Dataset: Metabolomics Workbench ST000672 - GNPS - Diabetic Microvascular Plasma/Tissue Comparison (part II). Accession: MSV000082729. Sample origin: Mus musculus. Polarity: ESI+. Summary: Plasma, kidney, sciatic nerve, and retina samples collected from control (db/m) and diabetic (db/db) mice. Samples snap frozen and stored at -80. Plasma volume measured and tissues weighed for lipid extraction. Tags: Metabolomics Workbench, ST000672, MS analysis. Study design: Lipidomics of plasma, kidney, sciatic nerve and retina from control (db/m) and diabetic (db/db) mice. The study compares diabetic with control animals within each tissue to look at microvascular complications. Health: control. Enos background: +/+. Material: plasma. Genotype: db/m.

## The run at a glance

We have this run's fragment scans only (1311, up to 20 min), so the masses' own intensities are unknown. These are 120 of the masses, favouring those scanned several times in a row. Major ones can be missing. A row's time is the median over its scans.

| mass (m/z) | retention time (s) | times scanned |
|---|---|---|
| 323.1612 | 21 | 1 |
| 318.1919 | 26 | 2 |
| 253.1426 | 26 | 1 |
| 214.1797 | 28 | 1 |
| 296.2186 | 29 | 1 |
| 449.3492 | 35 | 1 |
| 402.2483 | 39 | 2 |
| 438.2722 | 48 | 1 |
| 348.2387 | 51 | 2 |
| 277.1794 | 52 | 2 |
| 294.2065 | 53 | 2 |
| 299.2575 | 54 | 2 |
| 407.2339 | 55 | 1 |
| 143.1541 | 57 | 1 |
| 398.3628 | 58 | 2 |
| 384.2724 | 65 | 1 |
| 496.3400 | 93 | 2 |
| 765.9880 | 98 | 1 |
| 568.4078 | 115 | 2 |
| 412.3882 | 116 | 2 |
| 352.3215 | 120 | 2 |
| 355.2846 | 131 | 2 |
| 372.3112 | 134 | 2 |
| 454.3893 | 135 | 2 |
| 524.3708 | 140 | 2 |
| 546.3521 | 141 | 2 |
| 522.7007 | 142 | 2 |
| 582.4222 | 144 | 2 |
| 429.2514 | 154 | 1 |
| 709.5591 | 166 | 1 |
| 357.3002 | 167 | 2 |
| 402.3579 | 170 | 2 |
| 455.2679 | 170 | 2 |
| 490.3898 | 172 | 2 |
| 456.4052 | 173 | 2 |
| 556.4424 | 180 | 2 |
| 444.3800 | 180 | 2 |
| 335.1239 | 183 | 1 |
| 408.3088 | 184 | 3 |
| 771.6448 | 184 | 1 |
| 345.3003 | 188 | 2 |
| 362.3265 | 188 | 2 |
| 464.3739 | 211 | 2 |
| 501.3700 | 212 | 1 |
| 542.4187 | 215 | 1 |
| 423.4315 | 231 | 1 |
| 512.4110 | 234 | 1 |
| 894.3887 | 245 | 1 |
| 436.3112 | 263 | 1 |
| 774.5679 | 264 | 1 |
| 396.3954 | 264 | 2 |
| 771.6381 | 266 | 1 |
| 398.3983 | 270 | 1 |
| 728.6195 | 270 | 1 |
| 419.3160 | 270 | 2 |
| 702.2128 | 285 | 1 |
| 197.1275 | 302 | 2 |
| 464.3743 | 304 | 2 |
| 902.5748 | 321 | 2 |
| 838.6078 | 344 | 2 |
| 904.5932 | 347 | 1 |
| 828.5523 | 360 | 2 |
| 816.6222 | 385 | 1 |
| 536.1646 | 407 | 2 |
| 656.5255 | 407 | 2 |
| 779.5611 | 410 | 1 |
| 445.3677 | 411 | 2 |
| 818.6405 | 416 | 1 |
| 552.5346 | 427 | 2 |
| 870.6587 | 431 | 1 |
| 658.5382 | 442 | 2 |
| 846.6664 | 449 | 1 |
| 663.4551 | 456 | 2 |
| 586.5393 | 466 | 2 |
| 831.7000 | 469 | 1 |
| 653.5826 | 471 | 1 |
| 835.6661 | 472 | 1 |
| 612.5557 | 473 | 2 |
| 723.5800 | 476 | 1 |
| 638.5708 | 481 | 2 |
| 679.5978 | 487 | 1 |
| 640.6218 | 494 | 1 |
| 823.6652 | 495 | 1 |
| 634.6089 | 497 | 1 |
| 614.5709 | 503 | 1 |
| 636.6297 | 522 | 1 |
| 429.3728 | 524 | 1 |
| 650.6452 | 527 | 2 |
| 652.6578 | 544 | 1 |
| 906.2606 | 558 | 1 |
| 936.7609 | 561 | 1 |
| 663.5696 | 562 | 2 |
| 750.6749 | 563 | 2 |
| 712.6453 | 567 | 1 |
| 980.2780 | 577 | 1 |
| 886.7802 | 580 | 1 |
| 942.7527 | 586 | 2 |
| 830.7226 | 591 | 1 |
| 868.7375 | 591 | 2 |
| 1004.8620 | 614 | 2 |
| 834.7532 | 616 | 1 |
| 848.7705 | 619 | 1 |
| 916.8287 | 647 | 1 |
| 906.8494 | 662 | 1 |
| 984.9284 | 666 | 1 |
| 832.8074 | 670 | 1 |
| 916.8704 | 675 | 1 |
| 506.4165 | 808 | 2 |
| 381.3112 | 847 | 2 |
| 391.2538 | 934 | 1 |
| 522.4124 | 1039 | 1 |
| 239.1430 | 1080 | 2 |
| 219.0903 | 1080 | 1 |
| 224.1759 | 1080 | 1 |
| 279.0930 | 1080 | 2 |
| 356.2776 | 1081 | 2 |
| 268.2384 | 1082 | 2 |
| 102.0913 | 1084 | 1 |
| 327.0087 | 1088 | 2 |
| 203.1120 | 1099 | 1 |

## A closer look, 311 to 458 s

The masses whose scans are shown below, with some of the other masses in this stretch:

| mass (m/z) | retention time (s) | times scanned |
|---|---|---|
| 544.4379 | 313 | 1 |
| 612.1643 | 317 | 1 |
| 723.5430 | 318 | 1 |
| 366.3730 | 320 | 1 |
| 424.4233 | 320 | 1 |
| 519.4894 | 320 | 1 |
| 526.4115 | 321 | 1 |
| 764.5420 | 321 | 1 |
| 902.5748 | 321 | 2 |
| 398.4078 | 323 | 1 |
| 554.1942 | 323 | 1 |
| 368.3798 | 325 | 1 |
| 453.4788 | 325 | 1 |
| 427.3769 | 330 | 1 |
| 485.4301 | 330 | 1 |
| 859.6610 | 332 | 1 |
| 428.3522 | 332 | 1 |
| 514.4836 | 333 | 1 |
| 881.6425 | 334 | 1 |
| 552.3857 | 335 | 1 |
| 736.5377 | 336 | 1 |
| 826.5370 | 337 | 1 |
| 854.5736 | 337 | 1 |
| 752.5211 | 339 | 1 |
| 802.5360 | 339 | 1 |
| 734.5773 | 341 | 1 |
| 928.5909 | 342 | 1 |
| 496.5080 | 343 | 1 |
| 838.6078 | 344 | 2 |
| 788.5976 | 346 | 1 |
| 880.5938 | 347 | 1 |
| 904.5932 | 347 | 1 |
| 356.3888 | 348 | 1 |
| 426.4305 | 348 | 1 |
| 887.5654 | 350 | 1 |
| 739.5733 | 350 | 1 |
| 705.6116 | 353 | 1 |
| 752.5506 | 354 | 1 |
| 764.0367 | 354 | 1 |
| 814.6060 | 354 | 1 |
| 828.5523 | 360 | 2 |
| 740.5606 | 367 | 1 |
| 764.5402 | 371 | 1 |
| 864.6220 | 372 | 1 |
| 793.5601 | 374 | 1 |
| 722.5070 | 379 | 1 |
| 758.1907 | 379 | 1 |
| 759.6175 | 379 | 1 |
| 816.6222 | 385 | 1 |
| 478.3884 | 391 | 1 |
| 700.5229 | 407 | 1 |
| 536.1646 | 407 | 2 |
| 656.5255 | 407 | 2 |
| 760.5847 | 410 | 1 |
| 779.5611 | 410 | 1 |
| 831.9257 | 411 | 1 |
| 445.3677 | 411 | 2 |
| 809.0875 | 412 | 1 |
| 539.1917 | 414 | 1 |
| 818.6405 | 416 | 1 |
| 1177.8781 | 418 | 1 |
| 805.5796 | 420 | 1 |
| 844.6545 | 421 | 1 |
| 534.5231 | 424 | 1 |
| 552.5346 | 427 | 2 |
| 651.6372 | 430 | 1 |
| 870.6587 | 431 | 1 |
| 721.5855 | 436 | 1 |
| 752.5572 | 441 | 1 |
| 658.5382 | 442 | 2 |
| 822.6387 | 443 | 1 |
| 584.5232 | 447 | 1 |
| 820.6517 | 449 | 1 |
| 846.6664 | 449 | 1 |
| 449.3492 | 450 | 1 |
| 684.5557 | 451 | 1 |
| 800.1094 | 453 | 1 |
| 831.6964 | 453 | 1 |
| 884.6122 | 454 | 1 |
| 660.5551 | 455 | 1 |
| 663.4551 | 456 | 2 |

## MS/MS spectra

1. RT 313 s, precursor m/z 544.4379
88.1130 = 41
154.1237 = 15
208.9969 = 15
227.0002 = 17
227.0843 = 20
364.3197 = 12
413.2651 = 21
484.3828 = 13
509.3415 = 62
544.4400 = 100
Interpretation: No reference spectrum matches. Formula: undetermined. Small ions: 154.1237 C9H16NO+, 88.1130 C5H14N+.

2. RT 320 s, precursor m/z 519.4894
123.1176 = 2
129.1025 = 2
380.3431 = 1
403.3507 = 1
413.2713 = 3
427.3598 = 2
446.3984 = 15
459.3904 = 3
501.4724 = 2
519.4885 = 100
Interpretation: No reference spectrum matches. Formula candidates: C33H63N2O2+, score 0.20. Small ions: 123.1176 C9H15+.

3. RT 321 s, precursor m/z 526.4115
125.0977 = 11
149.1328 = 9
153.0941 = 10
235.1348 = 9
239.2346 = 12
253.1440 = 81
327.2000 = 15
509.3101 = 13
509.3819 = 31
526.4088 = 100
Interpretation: Tentative composition C30H56NO6+. (p = 0.56).
Assigned peaks:
m/z 526.4088 precursor
m/z 509.3819 C30H53O6+
m/z 253.1440 C14H21O4+
m/z 235.1348 C14H19O3+
m/z 149.1328 C11H17+

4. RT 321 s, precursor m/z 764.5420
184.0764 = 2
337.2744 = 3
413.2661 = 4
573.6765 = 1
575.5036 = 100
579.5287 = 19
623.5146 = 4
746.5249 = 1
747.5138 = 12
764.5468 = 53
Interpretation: Level 3: PG 34:2 | C40H75O10P | [M+NH4]+. Sum composition; the individual chains are not resolved.
Assigned peaks:
m/z 764.5468 precursor
m/z 575.5036 C37H67O4+
m/z 413.2661 C19H42O7P+

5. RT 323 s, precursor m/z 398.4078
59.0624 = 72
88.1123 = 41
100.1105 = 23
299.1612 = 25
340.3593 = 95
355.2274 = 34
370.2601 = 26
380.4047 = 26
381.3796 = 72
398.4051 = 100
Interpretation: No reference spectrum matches. Formula: undetermined. Small ions: 88.1123 C5H14N+.

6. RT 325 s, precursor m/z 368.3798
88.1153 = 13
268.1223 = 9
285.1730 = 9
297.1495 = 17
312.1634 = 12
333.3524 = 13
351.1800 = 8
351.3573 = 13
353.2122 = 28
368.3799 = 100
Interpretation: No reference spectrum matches. Formula: undetermined.

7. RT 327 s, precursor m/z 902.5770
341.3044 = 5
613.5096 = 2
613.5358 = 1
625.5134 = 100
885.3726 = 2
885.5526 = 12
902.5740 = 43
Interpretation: C47H85NO13P+; most likely C47H81O13P as [M+NH4]+. No structure assigned. A better scan would help confirm this. (p = 0.78).
Assigned peaks:
m/z 902.5740 precursor
m/z 885.5526 C47H82O13P+
m/z 341.3044 C21H41O3+

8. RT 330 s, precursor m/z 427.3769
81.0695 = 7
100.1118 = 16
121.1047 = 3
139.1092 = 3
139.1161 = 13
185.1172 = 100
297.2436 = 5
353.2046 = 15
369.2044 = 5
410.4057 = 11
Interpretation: C26H51O4+; most likely C26H50O4 as [M+H]+. No structure assigned. (p = 0.92). Likely class: Fatty Acyls. A better scan would help confirm this.
Assigned peaks:
m/z 297.2436 C18H33O3+
m/z 185.1172 C10H17O3+
m/z 81.0695 C6H9+
Possible structures for C26H50O4 [M+H]+ (probability):
0.06 bis (2ethylhexyl) sebacate, CCCCC(CC)COC(=O)CCCCCCCCC(=O)OCC(CC)CCCC
0.05 Dioctyl sebacate, CCCCCCCCOC(=O)CCCCCCCCC(=O)OCCCCCCCC
0.89 something else

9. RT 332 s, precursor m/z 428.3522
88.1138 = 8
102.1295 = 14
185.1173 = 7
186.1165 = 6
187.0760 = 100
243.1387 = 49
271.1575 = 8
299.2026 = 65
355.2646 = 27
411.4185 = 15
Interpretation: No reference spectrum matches. Formula candidates: C28H46NO2+, score 0.82. Top candidate: [M+H]+ of C28H45NO2. Assuming C28H46NO2+: fragment formulas: 355.2646 C24H35O2+, 299.2026 C20H27O2+, 243.1387 C16H19O2+, 187.0760 C12H11O2+.

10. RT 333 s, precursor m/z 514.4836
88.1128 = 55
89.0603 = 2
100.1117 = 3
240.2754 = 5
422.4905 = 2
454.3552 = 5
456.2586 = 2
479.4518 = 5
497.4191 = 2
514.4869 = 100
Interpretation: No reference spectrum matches. Formula candidates: C31H64NO4+, score 0.72. Small ions: 88.1128 C5H14N+.

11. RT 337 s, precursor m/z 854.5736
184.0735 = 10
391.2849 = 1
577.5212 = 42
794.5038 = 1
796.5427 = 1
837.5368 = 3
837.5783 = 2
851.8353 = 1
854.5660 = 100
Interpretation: Precursor ion composition C43H85NO13P+; no structure assigned.
Assigned peaks:
m/z 577.5212 C37H69O4+
m/z 184.0735 C5H15NO4P+

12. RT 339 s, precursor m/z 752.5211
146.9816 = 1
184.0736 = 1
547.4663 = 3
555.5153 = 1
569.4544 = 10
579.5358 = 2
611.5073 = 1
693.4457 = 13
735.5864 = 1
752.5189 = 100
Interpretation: The ion is C40H76NNaO8P+. (p = 0.98). Likely class: Glycerophospholipids.
Assigned peaks:
m/z 752.5189 precursor
m/z 693.4457 C37H67NaO8P+
m/z 146.9816 C2H5NaO4P+

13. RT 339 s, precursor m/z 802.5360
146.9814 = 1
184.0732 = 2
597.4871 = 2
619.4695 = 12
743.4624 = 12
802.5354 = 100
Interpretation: Likely the lipid PC 36:5 (C44H78NO8P, [M+Na]+). (p = 0.86).
Assigned peaks:
m/z 802.5354 precursor
m/z 743.4624 C41H69NaO8P+
m/z 146.9814 C2H5NaO4P+

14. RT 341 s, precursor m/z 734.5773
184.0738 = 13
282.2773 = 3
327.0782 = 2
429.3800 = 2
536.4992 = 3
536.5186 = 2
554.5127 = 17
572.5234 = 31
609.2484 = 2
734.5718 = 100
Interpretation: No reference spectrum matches. Formula: undetermined. Precursor loses C6H10O5 to 572.5234, C6H12O6 to 554.5127.

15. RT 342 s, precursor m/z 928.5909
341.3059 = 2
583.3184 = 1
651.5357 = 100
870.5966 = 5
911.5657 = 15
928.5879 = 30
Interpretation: [M+NH4]+ of PI 40:6, C49H83O13P (rule-based lipid annotation).
Assigned peaks:
m/z 928.5879 precursor
m/z 911.5657 C49H84O13P+

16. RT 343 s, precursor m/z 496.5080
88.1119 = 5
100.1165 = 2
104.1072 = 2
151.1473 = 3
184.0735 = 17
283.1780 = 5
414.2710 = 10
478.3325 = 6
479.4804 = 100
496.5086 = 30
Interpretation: The ion is C32H66NO2+. A better scan would help confirm this.

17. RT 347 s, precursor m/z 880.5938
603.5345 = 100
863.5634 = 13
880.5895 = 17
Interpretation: C45H87NO13P+; most likely C45H83O13P as [M+NH4]+. No structure assigned. (p = 1.00). Likely class: Glycerophospholipids.
Assigned peaks:
m/z 880.5895 precursor
m/z 863.5634 C45H84O13P+
m/z 603.5345 C39H71O4+

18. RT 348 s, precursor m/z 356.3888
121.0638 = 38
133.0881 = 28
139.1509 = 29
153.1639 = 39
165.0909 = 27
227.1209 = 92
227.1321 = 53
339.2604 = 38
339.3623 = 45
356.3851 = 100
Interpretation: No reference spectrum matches. Formula: undetermined. Precursor loses NH3 to 339.3623. Small ions: 153.1639 C11H21+.

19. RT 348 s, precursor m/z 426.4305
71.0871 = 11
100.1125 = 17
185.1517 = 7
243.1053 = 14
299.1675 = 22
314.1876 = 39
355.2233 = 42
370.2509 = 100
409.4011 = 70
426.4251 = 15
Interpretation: Tentative composition C27H56NO2+. Much of the strong signal is not assigned to this ion.

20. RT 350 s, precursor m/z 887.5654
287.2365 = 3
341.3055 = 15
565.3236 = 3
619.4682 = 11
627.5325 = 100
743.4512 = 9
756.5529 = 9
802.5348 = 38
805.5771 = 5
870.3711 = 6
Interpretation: C47H84O13P+; most likely C47H83O13P as [M+H]+. No structure assigned. (p = 0.94). Likely class: Glycerophospholipids.
Assigned peaks:
m/z 802.5348 C43H79O11P+•
m/z 743.4512 C39H68O11P+
m/z 619.4682 C34H68O7P+
m/z 341.3055 C21H41O3+

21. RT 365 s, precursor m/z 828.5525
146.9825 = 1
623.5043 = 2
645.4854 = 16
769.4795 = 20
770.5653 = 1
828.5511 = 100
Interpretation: C46H80NNaO8P+; most likely C46H80NO8P as [M+Na]+. No structure assigned. (p = 0.92). Likely class: Glycerophospholipids.
Assigned peaks:
m/z 828.5511 precursor
m/z 769.4795 C43H71NaO8P+

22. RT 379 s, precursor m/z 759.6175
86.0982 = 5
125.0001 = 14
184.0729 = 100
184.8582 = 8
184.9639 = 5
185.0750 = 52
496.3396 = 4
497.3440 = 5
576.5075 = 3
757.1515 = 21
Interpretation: Tentatively the lipid SM 37:3;O2 (C42H81N2O6P, [M+NH4]+). What was isolated is the M+1 isotope of that ion. (p = 0.65)

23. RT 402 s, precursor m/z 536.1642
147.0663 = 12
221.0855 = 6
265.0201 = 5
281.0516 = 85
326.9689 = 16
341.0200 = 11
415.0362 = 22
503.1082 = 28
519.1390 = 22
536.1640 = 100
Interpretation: Reads as siloxane background ion. (p = 0.95)

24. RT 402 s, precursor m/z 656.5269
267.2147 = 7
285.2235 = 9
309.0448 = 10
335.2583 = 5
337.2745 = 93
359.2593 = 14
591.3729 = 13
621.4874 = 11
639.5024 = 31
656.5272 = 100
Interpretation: diacylglycerol; DG 18:2_20:5; C41H66O5; [M+NH4]+. Chain lengths come from the fragments; sn-positions and double-bond positions are open.
Assigned peaks:
m/z 656.5272 precursor
m/z 639.5024 C41H67O5+
m/z 621.4874 C41H65O4+
m/z 359.2593 C23H35O3+
m/z 337.2745 C21H37O3+
m/z 335.2583 C21H35O3+
m/z 285.2235 C20H29O+

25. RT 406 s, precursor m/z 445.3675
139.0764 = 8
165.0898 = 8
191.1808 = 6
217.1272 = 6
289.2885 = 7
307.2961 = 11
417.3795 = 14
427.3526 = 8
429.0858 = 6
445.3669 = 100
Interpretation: Tentative composition C29H49O3+.

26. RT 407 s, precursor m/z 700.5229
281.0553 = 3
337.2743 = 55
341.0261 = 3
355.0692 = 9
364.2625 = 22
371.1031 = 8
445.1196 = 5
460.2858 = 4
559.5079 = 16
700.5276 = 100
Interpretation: Tentatively the lipid PE O-34:3 (C39H74NO7P, [M+H]+). (p = 0.55).
Assigned peaks:
m/z 700.5276 precursor
m/z 559.5079 C37H67O3+
m/z 460.2858 C23H43NO6P+
m/z 337.2743 C21H37O3+

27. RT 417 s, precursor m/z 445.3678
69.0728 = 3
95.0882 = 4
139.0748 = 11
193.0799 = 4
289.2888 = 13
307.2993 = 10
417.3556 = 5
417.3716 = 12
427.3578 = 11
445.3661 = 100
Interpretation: Tentative composition C29H49O3+. A better scan would help confirm this. (p = 0.73).
Assigned peaks:
m/z 445.3661 precursor
m/z 427.3578 C29H47O2+
m/z 417.3716 C28H49O2+
m/z 307.2993 C21H39O+
m/z 289.2888 C21H37+
m/z 139.0748 C8H11O2+

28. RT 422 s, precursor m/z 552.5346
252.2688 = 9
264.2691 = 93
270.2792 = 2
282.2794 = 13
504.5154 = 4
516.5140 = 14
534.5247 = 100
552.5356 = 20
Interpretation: Cer 18:1;O2/17:0, C35H69NO3, [M+H]+; ceramide by its class-specific fragments.
Assigned peaks:
m/z 552.5356 precursor
m/z 534.5247 C35H68NO2+
m/z 516.5140 C35H66NO+
m/z 282.2794 C18H36NO+
m/z 264.2691 C18H34N+
m/z 252.2688 C17H34N+

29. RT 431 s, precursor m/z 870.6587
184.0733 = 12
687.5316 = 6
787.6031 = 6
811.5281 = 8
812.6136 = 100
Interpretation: Tentatively the lipid PS 43:1 (C49H94NO10P, [M+H-H2O]+). (p = 0.53).
Assigned peaks:
m/z 812.6136 C46H87NO8P+
m/z 787.6031 C48H84O6P+
m/z 687.5316 C39H76O7P+
m/z 184.0733 C5H15NO4P+

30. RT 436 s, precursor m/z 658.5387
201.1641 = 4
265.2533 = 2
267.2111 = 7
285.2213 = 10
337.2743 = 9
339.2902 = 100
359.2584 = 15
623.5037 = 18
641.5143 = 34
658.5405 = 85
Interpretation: Fragments are those of a diacylglycerol. Mass fits DG 18:1_20:5, C41H68O5, as [M+NH4]+. Chain lengths come from the fragments; sn-positions and double-bond positions are open.
Assigned peaks:
m/z 658.5405 precursor
m/z 641.5143 C41H69O5+
m/z 623.5037 C41H67O4+
m/z 359.2584 C23H35O3+
m/z 339.2902 C21H39O3+
m/z 337.2743 C21H37O3+
m/z 285.2213 C20H29O+
m/z 267.2111 C20H27+
m/z 201.1641 C15H21+

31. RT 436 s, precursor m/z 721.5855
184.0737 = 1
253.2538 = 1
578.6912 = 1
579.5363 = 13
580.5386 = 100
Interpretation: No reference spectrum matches. Formula candidates: C39H82N2O7P+, score 0.19.

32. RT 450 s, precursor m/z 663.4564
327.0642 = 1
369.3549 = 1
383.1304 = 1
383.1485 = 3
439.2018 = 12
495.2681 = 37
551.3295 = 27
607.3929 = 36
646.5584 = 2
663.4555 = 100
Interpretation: [M+H]+ of C42H63O4P, probably Tris(2,4-di-tert-butylphenyl)phosphate, CC(C)(C)c1ccc(OP(=O)(Oc2ccc(C(C)(C)C)cc2C(C)(C)C)Oc2ccc(C(C)(C)C)cc2C(C)(C)C)c(C(C)(C)C)c1. (p = 0.79). Likely class: Organic phosphoric acids and derivatives.
Assigned peaks:
m/z 663.4555 precursor
m/z 607.3929 C38H56O4P+
m/z 551.3295 C34H48O4P+
m/z 495.2681 C30H40O4P+
m/z 439.2018 C26H32O4P+
Possible structures for C42H63O4P [M+H]+ (probability):
0.79 Tris(2,4-di-tert-butylphenyl)phosphate, CC(C)(C)c1ccc(OP(=O)(Oc2ccc(C(C)(C)C)cc2C(C)(C)C)Oc2ccc(C(C)(C)C)cc2C(C)(C)C)c(C(C)(C)C)c1
0.04 tris(3,5-ditert-butylphenyl) phosphate, CC(C)(C)c1cc(OP(=O)(Oc2cc(C(C)(C)C)cc(C(C)(C)C)c2)Oc2cc(C(C)(C)C)cc(C(C)(C)C)c2)cc(C(C)(C)C)c1
0.17 something else

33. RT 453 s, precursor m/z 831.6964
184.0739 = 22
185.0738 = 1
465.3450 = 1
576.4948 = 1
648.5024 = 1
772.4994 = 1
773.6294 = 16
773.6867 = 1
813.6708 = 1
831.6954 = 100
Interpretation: Tentatively the lipid SM 42:1;O3 (C47H95N2O7P, [M+H]+). (p = 0.53).
Assigned peaks:
m/z 831.6954 precursor
m/z 648.5024 C35H71NO7P+
m/z 184.0739 C5H15NO4P+

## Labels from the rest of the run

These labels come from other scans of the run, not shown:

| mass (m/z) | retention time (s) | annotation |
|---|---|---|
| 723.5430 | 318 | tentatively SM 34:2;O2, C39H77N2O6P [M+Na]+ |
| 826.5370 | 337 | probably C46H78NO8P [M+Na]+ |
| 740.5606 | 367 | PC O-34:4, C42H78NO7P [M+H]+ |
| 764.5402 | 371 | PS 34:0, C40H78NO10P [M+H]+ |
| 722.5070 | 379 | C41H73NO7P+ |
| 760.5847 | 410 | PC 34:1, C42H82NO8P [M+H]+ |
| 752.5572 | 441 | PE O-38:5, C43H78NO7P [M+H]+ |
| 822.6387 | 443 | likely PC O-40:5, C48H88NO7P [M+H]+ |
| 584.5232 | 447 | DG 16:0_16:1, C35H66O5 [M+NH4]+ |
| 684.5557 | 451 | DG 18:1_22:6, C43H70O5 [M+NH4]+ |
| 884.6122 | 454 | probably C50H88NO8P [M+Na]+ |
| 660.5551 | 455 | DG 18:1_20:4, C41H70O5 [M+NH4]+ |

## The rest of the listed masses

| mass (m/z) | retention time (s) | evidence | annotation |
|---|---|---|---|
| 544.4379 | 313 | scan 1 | unknown |
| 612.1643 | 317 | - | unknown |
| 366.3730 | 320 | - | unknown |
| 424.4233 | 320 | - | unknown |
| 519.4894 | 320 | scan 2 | unknown |
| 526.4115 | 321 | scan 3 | tentatively C30H56NO6+ |
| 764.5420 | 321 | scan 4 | PG 34:2 or its isomer BMP, C40H75O10P [M+NH4]+ |
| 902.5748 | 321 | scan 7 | probably C47H81O13P [M+NH4]+ |
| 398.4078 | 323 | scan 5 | unknown |
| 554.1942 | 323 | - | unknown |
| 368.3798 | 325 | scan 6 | unknown |
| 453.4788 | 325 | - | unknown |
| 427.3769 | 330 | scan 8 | probably C26H50O4 [M+H]+ |
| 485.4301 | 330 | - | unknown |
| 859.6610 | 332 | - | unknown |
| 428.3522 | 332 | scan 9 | unknown |
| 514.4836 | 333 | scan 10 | unknown |
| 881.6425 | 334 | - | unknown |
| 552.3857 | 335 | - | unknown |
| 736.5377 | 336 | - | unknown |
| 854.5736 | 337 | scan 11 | C43H85NO13P+ |
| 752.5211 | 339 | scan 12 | C40H76NNaO8P+ |
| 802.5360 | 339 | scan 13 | likely PC 36:5, C44H78NO8P [M+Na]+ |
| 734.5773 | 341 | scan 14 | unknown |
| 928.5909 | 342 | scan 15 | PI 40:6, C49H83O13P [M+NH4]+ |
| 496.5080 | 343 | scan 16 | probably C32H66NO2+ |
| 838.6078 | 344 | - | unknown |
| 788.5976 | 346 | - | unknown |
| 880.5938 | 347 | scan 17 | probably C45H83O13P [M+NH4]+ |
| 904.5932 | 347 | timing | probably [M+NH4]+ of the molecule that gives 887.5654 (C47H83O13P) |
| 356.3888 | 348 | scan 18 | unknown |
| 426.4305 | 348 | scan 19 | tentatively C27H56NO2+ (the spectrum may be mixed) |
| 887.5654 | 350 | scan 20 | probably C47H83O13P [M+H]+ |
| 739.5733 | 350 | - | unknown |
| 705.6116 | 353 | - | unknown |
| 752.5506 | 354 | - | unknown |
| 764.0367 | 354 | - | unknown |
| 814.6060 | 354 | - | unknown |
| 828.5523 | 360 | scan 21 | probably C46H80NO8P [M+Na]+ |
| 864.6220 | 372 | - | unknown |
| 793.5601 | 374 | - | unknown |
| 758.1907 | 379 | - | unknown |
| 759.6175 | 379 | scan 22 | perhaps an isotope peak of C42H85N3O6P+ |
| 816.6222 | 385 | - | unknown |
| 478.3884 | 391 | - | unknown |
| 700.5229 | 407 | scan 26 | tentatively PE O-34:3, C39H74NO7P [M+H]+ |
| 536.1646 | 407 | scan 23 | probably a siloxane background ion |
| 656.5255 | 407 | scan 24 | DG 18:2_20:5, C41H66O5 [M+NH4]+ |
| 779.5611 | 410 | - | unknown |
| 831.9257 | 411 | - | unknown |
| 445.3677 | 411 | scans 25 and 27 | tentatively C29H49O3+ |
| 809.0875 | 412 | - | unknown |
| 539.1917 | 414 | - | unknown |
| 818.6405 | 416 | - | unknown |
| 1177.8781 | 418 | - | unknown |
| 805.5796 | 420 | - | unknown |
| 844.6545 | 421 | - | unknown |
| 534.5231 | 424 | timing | probably [M+H-H2O]+ of the molecule that gives 552.5346 (Cer 18:1;O2/17:0) |
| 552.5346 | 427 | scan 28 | Cer 18:1;O2/17:0, C35H69NO3 [M+H]+ |
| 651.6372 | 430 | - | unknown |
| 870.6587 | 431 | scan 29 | tentatively PS 43:1, C49H94NO10P [M+H-H2O]+ |
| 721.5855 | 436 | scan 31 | unknown |
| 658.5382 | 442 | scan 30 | DG 18:1_20:5, C41H68O5 [M+NH4]+ |
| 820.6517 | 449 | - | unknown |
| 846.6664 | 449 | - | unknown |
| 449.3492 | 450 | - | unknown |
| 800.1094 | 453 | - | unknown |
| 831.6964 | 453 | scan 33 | tentatively SM 42:1;O3, C47H95N2O7P [M+H]+ |
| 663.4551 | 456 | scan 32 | likely Tris(2,4-di-tert-butylphenyl)phosphate, C42H63O4P [M+H]+, usually a lab contaminant |

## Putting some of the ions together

- At 350 s, 2 masses probably come from one molecule, C47H83O13P: 887.5654 [M+H]+ and 904.5932 [M+NH4]+.
- At 427 s, 2 masses probably come from one molecule, Cer 18:1;O2/17:0 (C35H69NO3): 552.5346 [M+H]+ and 534.5231 [M+H-H2O]+.